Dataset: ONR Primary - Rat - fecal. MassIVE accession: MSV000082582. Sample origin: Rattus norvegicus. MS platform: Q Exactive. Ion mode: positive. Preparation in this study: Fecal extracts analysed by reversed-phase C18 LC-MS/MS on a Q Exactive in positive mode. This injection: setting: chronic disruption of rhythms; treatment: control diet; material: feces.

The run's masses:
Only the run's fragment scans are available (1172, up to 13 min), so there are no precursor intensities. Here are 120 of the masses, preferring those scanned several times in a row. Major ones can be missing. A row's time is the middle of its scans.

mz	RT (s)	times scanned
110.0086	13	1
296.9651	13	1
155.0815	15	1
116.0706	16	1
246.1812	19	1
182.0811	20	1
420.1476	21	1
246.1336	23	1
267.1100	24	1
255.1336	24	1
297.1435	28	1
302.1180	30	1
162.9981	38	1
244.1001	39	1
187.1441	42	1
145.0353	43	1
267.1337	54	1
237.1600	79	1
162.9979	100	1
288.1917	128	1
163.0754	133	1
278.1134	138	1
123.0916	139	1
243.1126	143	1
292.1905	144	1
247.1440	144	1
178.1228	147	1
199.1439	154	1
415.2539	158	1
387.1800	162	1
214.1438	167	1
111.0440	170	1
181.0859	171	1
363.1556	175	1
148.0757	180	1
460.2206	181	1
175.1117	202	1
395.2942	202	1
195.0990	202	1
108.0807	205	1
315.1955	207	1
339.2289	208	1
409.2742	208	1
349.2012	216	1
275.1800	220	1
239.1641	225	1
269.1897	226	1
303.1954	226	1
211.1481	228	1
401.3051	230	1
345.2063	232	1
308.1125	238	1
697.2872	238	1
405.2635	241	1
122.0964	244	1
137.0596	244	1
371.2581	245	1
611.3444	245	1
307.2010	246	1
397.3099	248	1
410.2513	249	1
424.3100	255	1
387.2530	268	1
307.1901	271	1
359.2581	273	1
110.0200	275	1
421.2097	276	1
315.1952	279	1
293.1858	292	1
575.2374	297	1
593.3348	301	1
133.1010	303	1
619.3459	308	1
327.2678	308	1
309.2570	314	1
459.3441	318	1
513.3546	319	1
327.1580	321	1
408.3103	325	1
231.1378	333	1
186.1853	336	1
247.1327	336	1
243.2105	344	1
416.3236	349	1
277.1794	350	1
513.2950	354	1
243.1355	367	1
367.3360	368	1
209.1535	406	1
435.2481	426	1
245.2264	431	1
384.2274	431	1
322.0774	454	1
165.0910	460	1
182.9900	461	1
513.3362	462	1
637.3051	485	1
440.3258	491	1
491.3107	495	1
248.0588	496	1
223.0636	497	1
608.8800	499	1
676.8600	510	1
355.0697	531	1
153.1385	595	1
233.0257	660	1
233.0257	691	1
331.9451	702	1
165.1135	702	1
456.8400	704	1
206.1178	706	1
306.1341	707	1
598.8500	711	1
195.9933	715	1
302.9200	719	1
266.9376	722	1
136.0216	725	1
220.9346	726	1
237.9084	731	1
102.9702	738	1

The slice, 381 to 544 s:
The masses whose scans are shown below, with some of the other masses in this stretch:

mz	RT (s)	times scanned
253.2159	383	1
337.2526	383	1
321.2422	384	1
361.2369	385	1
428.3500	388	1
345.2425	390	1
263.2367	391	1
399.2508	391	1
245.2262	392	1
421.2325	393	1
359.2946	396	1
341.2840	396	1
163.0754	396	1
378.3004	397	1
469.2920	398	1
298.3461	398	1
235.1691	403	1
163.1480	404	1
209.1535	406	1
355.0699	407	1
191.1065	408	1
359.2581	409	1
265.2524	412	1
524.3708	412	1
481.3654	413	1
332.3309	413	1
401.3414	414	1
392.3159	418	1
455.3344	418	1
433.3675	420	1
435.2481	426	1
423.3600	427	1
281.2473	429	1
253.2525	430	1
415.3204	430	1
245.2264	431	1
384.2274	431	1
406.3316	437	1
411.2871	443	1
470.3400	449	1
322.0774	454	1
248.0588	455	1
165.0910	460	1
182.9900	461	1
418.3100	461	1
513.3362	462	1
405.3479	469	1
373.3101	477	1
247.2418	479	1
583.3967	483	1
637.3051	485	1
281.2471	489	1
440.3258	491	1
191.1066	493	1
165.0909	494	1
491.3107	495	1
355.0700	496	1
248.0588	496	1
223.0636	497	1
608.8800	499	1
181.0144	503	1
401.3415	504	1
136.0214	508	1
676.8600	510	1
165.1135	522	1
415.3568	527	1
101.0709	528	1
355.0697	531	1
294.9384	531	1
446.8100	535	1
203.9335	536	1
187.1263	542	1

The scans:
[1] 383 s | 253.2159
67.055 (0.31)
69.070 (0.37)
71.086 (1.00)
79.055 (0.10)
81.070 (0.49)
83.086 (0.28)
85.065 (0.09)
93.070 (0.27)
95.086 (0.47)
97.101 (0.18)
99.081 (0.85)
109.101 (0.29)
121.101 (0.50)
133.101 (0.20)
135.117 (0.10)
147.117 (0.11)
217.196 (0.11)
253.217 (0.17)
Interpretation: Composition C16H29O2+; not identified further. (p = 1.00). Likely class: Fatty Acyls.
Fragment ions:
253.217: precursor
217.196: C16H25+
135.117: C10H15+
133.101: C10H13+
121.101: C9H13+
109.101: C8H13+
99.081: C6H11O+
97.101: C7H13+
95.086: C7H11+
93.070: C7H9+
85.065: C5H9O+
83.086: C6H11+
81.070: C6H9+
79.055: C6H7+
71.086: C5H11+
69.070: C5H9+
67.055: C5H7+
Candidates for C16H30O3 [M+H-H2O]+, with the chance of each:
11-Oxohexadecanoic acid, CCCCCC(=O)CCCCCCCCCC(=O)O 39%
none of these 61%

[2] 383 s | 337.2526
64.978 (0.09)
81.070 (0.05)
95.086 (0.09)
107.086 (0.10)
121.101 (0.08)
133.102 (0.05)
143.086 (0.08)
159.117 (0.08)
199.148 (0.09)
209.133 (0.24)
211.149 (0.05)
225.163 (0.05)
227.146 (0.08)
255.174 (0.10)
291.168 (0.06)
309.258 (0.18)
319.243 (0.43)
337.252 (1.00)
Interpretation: Composition C24H33O+; not identified further. (p = 0.96).
Fragment ions:
337.252: precursor
319.243: C24H31+
309.258: C23H33+
225.163: C17H21+
211.149: C16H19+
209.133: C16H17+
199.148: C15H19+
159.117: C12H15+
143.086: C11H11+
133.102: C10H13+
121.101: C9H13+
107.086: C8H11+
95.086: C7H11+
81.070: C6H9+

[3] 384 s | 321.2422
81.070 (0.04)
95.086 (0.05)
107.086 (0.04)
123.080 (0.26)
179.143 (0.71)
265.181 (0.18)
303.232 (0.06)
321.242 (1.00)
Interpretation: Composition C20H33O3+; not identified further. (p = 1.00).
Fragment ions:
321.242: precursor
303.232: C20H31O2+
265.181: C16H25O3+
179.143: C12H19O+
123.080: C8H11O+
107.086: C8H11+
95.086: C7H11+
81.070: C6H9+

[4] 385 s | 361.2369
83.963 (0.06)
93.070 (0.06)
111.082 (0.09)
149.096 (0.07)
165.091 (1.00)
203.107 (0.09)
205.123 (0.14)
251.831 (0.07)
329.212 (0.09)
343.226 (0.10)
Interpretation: Composition C22H33O4+; not identified further. (p = 1.00).
Fragment ions:
329.212: C21H29O3+
205.123: C13H17O2+
203.107: C13H15O2+
165.091: C10H13O2+
149.096: C10H13O+
93.070: C7H9+

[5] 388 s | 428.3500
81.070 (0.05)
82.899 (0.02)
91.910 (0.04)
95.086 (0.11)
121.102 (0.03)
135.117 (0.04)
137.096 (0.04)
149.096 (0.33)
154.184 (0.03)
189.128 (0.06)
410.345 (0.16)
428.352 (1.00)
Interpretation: Composition C28H46NO2+; not identified further. (p = 1.00).
Fragment ions:
428.352: precursor
189.128: C13H17O+
149.096: C10H13O+
137.096: C9H13O+
135.117: C10H15+
121.102: C9H13+
95.086: C7H11+
81.070: C6H9+
Candidates for C28H42O2 [M+NH4]+, with the chance of each:
beta-Tocotrienol, CC(C)=CCCC(C)=CCCC(C)=CCCC1(C)CCc2c(C)c(O)cc(C)c2O1 6%
CC(C)=CCCC(C)=CCCC(C)=CCC1(C)CCc2c(C)c(O)c(C)c(C)c2O1 4%
none of these 90%

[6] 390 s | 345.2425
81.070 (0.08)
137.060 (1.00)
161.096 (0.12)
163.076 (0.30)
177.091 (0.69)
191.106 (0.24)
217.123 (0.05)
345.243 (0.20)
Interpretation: Composition C22H33O3+; not identified further. (p = 1.00).
Fragment ions:
345.243: precursor
217.123: C14H17O2+
191.106: C12H15O2+
177.091: C11H13O2+
163.076: C10H11O2+
161.096: C11H13O+
137.060: C8H9O2+
81.070: C6H9+

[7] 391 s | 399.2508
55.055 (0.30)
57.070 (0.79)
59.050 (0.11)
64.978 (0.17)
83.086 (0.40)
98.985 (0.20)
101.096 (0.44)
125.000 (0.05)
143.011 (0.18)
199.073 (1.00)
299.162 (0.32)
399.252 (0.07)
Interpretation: Composition C18H40O7P+; not identified further. (p = 1.00).
Fragment ions:
399.252: precursor
299.162: C12H28O6P+
199.073: C6H16O5P+
143.011: C2H8O5P+
125.000: C2H6O4P+
101.096: C6H13O+
98.985: H4O4P+
83.086: C6H11+
59.050: C3H7O+
57.070: C4H9+
55.055: C4H7+

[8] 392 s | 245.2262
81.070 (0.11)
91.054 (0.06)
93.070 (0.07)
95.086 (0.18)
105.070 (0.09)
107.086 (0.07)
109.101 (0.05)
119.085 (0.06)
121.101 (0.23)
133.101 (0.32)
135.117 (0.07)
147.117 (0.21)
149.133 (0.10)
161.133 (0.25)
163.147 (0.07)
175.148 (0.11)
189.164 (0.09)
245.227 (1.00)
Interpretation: Composition C18H29+; not identified further. (p = 1.00).
Fragment ions:
245.227: precursor
189.164: C14H21+
175.148: C13H19+
161.133: C12H17+
149.133: C11H17+
147.117: C11H15+
135.117: C10H15+
133.101: C10H13+
121.101: C9H13+
119.085: C9H11+
109.101: C8H13+
107.086: C8H11+
105.070: C8H9+
95.086: C7H11+
93.070: C7H9+
91.054: C7H7+
81.070: C6H9+

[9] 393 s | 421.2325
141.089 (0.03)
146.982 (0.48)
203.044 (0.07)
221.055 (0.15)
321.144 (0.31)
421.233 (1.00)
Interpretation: C18H39NaO7P+; most likely C18H39O7P as [M+Na]+. No structure assigned. (p = 0.99).
Fragment ions:
421.233: precursor
321.144: C12H27NaO6P+
221.055: C6H15NaO5P+
203.044: C6H13NaO4P+
146.982: C2H5NaO4P+
141.089: C6H14NaO2+
Candidates for C18H39O7P [M+Na]+, with the chance of each:
Tri(butoxyethyl)phosphate, CCCCOCCOP(=O)(OCCOCCCC)OCCOCCCC 17%
none of these 83%

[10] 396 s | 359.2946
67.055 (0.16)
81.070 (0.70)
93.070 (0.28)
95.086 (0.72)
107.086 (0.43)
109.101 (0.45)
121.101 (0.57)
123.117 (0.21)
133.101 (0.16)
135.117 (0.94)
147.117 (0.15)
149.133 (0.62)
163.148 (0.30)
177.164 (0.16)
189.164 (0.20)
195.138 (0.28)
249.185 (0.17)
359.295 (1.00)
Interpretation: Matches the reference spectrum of Lithocholic acid. Formula C24H40O3, ion [M+H-H2O]+, structure CC(CCC(=O)O)C1CCC2C3CCC4CC(O)CCC4(C)C3CCC12C.
Fragment ions:
359.295: precursor
249.185: C16H25O2+
195.138: C12H19O2+
189.164: C14H21+
177.164: C13H21+
163.148: C12H19+
149.133: C11H17+
147.117: C11H15+
135.117: C10H15+
133.101: C10H13+
123.117: C9H15+
121.101: C9H13+
109.101: C8H13+
107.086: C8H11+
95.086: C7H11+
93.070: C7H9+
81.070: C6H9+
67.055: C5H7+

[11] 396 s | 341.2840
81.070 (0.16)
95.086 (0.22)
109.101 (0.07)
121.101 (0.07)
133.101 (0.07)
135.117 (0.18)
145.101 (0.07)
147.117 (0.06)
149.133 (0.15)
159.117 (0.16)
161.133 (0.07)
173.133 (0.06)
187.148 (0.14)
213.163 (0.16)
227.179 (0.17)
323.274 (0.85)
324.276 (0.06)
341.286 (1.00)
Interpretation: Appears at about the same time as scan 10, and the two masses fit one molecule, C24H40O3, as [M+H-H2O]+ there and [M+H-2H2O]+ here. That would make the ion C24H37O+.
Fragment ions:
341.286: precursor
323.274: C24H35+
227.179: C17H23+
213.163: C16H21+
187.148: C14H19+
173.133: C13H17+
161.133: C12H17+
159.117: C12H15+
149.133: C11H17+
147.117: C11H15+
145.101: C11H13+
135.117: C10H15+
133.101: C10H13+
121.101: C9H13+
109.101: C8H13+
95.086: C7H11+
81.070: C6H9+
Candidates, with the chance of each:
CC(CCC=O)C1CCC2C3CCC4CC(O)CCC4(C)C3=CCC12C as [M+H-H2O]+ 4%
CC(=O)CCCC1CCC2C3CC=C4CC(O)CCC4(C)C3CCC12C as [M+H-H2O]+ 3%
Lithocholic acid, CC(CCC(=O)O)C1CCC2C3CCC4CC(O)CCC4(C)C3CCC12C as [M+H-2H2O]+ 3%
none of these 90%

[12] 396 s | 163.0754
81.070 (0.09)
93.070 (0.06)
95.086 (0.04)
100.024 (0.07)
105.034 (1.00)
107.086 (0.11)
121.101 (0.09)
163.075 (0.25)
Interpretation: Composition C10H11O2+; not identified further. (p = 1.00).
Fragment ions:
163.075: precursor
107.086: C8H11+
105.034: C7H5O+
93.070: C7H9+
81.070: C6H9+

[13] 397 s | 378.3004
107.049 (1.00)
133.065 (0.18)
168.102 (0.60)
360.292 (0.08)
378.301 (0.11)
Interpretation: Composition C23H40NO3+; not identified further. (p = 1.00).
Fragment ions:
378.301: precursor
168.102: C9H14NO2+
133.065: C9H9O+
107.049: C7H7O+

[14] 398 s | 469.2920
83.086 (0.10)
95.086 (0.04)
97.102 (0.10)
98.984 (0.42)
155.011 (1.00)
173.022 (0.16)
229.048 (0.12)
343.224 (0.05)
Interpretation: Lipid LPG O-16:1 (C22H45O8P, [M+H]+); chains and positions are not fixed. (p = 0.93).
Fragment ions:
343.224: C15H36O6P+
229.048: C6H14O7P+
173.022: C3H10O6P+
155.011: C3H8O5P+
98.984: H4O4P+
97.102: C7H13+
95.086: C7H11+
83.086: C6H11+

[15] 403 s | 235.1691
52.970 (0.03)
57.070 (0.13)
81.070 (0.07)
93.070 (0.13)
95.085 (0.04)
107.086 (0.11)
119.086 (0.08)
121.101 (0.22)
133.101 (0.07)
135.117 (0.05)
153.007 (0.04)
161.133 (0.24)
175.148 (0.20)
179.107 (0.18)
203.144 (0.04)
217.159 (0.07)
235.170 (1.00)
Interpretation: Composition C15H23O2+; not identified further. (p = 1.00).
Fragment ions:
235.170: precursor
217.159: C15H21O+
203.144: C14H19O+
179.107: C11H15O2+
175.148: C13H19+
161.133: C12H17+
135.117: C10H15+
133.101: C10H13+
121.101: C9H13+
119.086: C9H11+
107.086: C8H11+
95.085: C7H11+
93.070: C7H9+
81.070: C6H9+
57.070: C4H9+
Candidates for C15H22O2 [M+H]+, with the chance of each:
COC(=O)C1C2CCC=C2C2CC(C)(C)CC21 8%
methyl 4-(2-adamantylidene)butanoate, COC(=O)CCC=C1C2CC3CC(C2)CC1C3 5%
methyl 2-(4-tetracyclo[6.2.1.13,6.02,7]dodecanyl)acetate, COC(=O)CC1CC2CC1C1C3CCC(C3)C21 3%
none of these 84%

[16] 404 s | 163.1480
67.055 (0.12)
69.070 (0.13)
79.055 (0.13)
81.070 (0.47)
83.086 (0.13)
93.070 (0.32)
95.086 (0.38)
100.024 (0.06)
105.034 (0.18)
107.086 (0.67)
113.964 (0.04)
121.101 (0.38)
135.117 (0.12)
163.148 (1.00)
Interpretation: Composition C12H19+; not identified further. (p = 0.99).
Fragment ions:
163.148: precursor
135.117: C10H15+
121.101: C9H13+
107.086: C8H11+
95.086: C7H11+
93.070: C7H9+
83.086: C6H11+
81.070: C6H9+
79.055: C6H7+
69.070: C5H9+
67.055: C5H7+

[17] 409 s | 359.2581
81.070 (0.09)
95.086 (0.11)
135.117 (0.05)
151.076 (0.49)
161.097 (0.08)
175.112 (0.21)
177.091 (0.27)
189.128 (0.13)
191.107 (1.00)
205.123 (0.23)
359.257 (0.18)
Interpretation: Composition C23H35O3+; not identified further. (p = 1.00).
Fragment ions:
359.257: precursor
205.123: C13H17O2+
191.107: C12H15O2+
189.128: C13H17O+
177.091: C11H13O2+
175.112: C12H15O+
161.097: C11H13O+
151.076: C9H11O2+
135.117: C10H15+
95.086: C7H11+
81.070: C6H9+

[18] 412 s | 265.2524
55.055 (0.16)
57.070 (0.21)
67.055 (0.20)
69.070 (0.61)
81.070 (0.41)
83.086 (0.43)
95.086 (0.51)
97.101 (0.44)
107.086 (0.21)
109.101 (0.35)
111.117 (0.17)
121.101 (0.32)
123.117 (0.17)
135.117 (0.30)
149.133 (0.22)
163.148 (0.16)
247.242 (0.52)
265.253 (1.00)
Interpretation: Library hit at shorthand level: FA 18:1 | C18H34O2 | [M+H-H2O]+. The chain is known only by its carbons and double bonds.
Fragment ions:
265.253: precursor
247.242: C18H31+
163.148: C12H19+
149.133: C11H17+
135.117: C10H15+
123.117: C9H15+
121.101: C9H13+
111.117: C8H15+
109.101: C8H13+
107.086: C8H11+
97.101: C7H13+
95.086: C7H11+
83.086: C6H11+
81.070: C6H9+
69.070: C5H9+
67.055: C5H7+
57.070: C4H9+
55.055: C4H7+

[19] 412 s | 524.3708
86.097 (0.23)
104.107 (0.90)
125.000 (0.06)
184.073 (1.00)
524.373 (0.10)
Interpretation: Level 3: LPC 18:0 | C26H54NO7P | [M+H]+.
Fragment ions:
524.373: precursor
184.073: C5H15NO4P+
125.000: C2H6O4P+
104.107: C5H14NO+
86.097: C5H12N+

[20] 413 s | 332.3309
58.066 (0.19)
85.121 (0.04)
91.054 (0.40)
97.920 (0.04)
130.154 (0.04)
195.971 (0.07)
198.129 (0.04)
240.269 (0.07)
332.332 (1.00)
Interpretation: [M]+ of C23H42N: Benzyl-dimethyl-tetradecylammonium, CCCCCCCCCCCCCC[N+](C)(C)Cc1ccccc1, or an isomer much like it. (p = 0.92).
Fragment ions:
332.332: precursor
240.269: C16H34N+
91.054: C7H7+
58.066: C3H8N+

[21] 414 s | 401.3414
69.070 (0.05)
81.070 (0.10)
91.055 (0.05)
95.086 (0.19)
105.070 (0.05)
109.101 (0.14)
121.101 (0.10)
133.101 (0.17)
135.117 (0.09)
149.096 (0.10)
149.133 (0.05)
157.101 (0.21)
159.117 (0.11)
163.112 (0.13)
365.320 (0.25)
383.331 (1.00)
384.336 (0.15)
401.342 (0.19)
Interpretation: Composition C27H45O2+; not identified further. (p = 1.00). Likely class: Steroids and steroid derivatives.
Fragment ions:
401.342: precursor
383.331: C27H43O+
365.320: C27H41+
163.112: C11H15O+
159.117: C12H15+
157.101: C12H13+
149.133: C11H17+
149.096: C10H13O+
135.117: C10H15+
133.101: C10H13+
121.101: C9H13+
109.101: C8H13+
105.070: C8H9+
95.086: C7H11+
91.055: C7H7+
81.070: C6H9+
69.070: C5H9+

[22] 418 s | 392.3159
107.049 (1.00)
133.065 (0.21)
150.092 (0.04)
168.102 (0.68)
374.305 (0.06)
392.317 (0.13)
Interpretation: C24H42NO3+; most likely C24H41NO3 as [M+H]+. No structure assigned. (p = 0.99).
Fragment ions:
392.317: precursor
374.305: C24H40NO2+
168.102: C9H14NO2+
150.092: C9H12NO+
133.065: C9H9O+
107.049: C7H7O+
Candidates for C24H41NO3 [M+H]+, with the chance of each:
CCCCCCCCCCCCCCC(=O)NC(CO)Cc1ccc(O)cc1 (in silico) 16%
none of these 84%

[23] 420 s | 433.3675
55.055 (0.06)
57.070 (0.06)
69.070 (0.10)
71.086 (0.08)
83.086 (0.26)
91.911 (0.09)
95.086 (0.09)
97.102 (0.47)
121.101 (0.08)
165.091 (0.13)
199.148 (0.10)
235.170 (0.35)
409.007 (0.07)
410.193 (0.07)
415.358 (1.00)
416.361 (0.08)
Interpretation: Best ion formula, uncertain: C28H49O3+. (p = 0.74).
Fragment ions:
415.358: C28H47O2+
235.170: C15H23O2+
199.148: C15H19+
165.091: C10H13O2+
121.101: C9H13+
97.102: C7H13+
95.086: C7H11+
83.086: C6H11+
71.086: C5H11+
69.070: C5H9+
57.070: C4H9+
55.055: C4H7+

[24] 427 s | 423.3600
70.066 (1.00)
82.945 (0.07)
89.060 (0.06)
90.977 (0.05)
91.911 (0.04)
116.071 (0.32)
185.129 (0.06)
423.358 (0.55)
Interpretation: Best ion formula, uncertain: C25H47N2O3+. (p = 0.65). Likely class: Carboxylic acids and derivatives.
Fragment ions:
423.358: precursor
185.129: C9H17N2O2+
116.071: C5H10NO2+
70.066: C4H8N+

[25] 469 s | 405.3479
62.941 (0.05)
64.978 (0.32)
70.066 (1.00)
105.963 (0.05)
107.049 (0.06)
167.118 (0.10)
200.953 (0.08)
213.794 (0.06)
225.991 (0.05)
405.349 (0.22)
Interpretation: Low-mass fragments fit 167.118 C9H15N2O+, 70.066 C4H8N+. Commonly read as 70.066 (proline immonium), though other structures fit. No formula scored well. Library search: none.

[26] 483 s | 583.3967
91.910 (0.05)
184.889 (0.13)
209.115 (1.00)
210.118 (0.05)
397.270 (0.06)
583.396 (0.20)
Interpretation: Best ion formula, uncertain: C34H56NaO6+. This scan alone may not settle the call. (p = 0.70).
Fragment ions:
583.396: precursor
397.270: C24H38NaO3+
209.115: C10H18NaO3+

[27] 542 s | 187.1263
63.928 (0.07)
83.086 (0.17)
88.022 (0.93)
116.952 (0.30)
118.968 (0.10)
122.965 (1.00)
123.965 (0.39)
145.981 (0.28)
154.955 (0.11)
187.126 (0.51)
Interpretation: Best ion formula, uncertain: C9H19N2S+. This scan alone may not settle the call.

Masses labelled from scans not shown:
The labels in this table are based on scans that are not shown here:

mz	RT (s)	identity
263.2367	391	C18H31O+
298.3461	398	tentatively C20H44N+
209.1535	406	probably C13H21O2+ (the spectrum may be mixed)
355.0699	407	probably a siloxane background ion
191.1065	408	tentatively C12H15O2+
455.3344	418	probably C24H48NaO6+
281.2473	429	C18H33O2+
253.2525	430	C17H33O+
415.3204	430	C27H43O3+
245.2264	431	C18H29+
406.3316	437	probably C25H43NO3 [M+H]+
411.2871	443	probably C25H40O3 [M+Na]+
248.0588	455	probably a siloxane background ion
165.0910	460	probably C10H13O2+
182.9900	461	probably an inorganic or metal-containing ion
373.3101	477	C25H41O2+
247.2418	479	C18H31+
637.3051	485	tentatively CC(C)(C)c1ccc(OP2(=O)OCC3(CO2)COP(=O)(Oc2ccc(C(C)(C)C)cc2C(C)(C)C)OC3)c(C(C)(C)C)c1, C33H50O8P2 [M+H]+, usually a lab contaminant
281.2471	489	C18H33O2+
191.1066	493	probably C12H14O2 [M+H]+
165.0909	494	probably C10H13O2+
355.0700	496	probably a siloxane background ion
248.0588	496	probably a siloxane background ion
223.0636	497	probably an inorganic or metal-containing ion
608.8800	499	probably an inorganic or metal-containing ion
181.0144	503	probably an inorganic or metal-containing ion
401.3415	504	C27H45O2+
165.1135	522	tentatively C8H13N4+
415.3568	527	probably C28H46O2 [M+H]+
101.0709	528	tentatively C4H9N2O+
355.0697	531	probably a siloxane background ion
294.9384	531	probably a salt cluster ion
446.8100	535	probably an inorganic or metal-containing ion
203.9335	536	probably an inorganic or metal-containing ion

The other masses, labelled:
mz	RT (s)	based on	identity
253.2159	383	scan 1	C16H29O2+
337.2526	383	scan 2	C24H33O+
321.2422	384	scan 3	C20H33O3+
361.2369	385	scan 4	C22H33O4+
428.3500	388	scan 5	C28H46NO2+
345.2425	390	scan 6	C22H33O3+
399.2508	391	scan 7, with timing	probably [M+H]+ of the molecule that gives 421.2325 (C18H39O7P)
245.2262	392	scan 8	C18H29+
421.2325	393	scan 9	probably C18H39O7P [M+Na]+
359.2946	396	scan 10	putatively Lithocholic acid, C24H40O3 [M+H-H2O]+
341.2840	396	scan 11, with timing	probably [M+H-2H2O]+ of the molecule that gives 359.2946 (putatively Lithocholic acid)
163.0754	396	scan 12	C10H11O2+
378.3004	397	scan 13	C23H40NO3+
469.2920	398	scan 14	LPG O-16:1, C22H45O8P [M+H]+
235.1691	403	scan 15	C15H23O2+
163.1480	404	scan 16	C12H19+
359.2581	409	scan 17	C23H35O3+
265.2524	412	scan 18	putatively FA 18:1, C18H34O2 [M+H-H2O]+
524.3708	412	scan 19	LPC 18:0, C26H54NO7P [M+H]+
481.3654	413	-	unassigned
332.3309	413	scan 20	Benzyl-dimethyl-tetradecylammonium or an isomer, C23H42N [M]+, usually a lab contaminant
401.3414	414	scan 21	C27H45O2+
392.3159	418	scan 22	probably C24H41NO3 [M+H]+
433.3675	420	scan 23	tentatively C28H49O3+
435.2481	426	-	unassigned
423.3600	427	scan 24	tentatively C25H47N2O3+
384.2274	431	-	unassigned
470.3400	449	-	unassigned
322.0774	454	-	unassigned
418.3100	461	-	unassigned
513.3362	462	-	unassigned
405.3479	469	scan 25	unassigned
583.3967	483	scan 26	tentatively C34H56NaO6+
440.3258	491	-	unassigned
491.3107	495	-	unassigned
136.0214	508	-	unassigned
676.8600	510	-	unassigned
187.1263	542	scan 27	tentatively C9H19N2S+

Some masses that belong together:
- At 393 s, 2 masses probably come from one molecule, C18H39O7P: 421.2325 [M+Na]+ and 399.2508 [M+H]+.
- At 396 s, 2 masses probably come from one molecule, putatively Lithocholic acid (C24H40O3): 359.2946 [M+H-H2O]+ and 341.2840 [M+H-2H2O]+.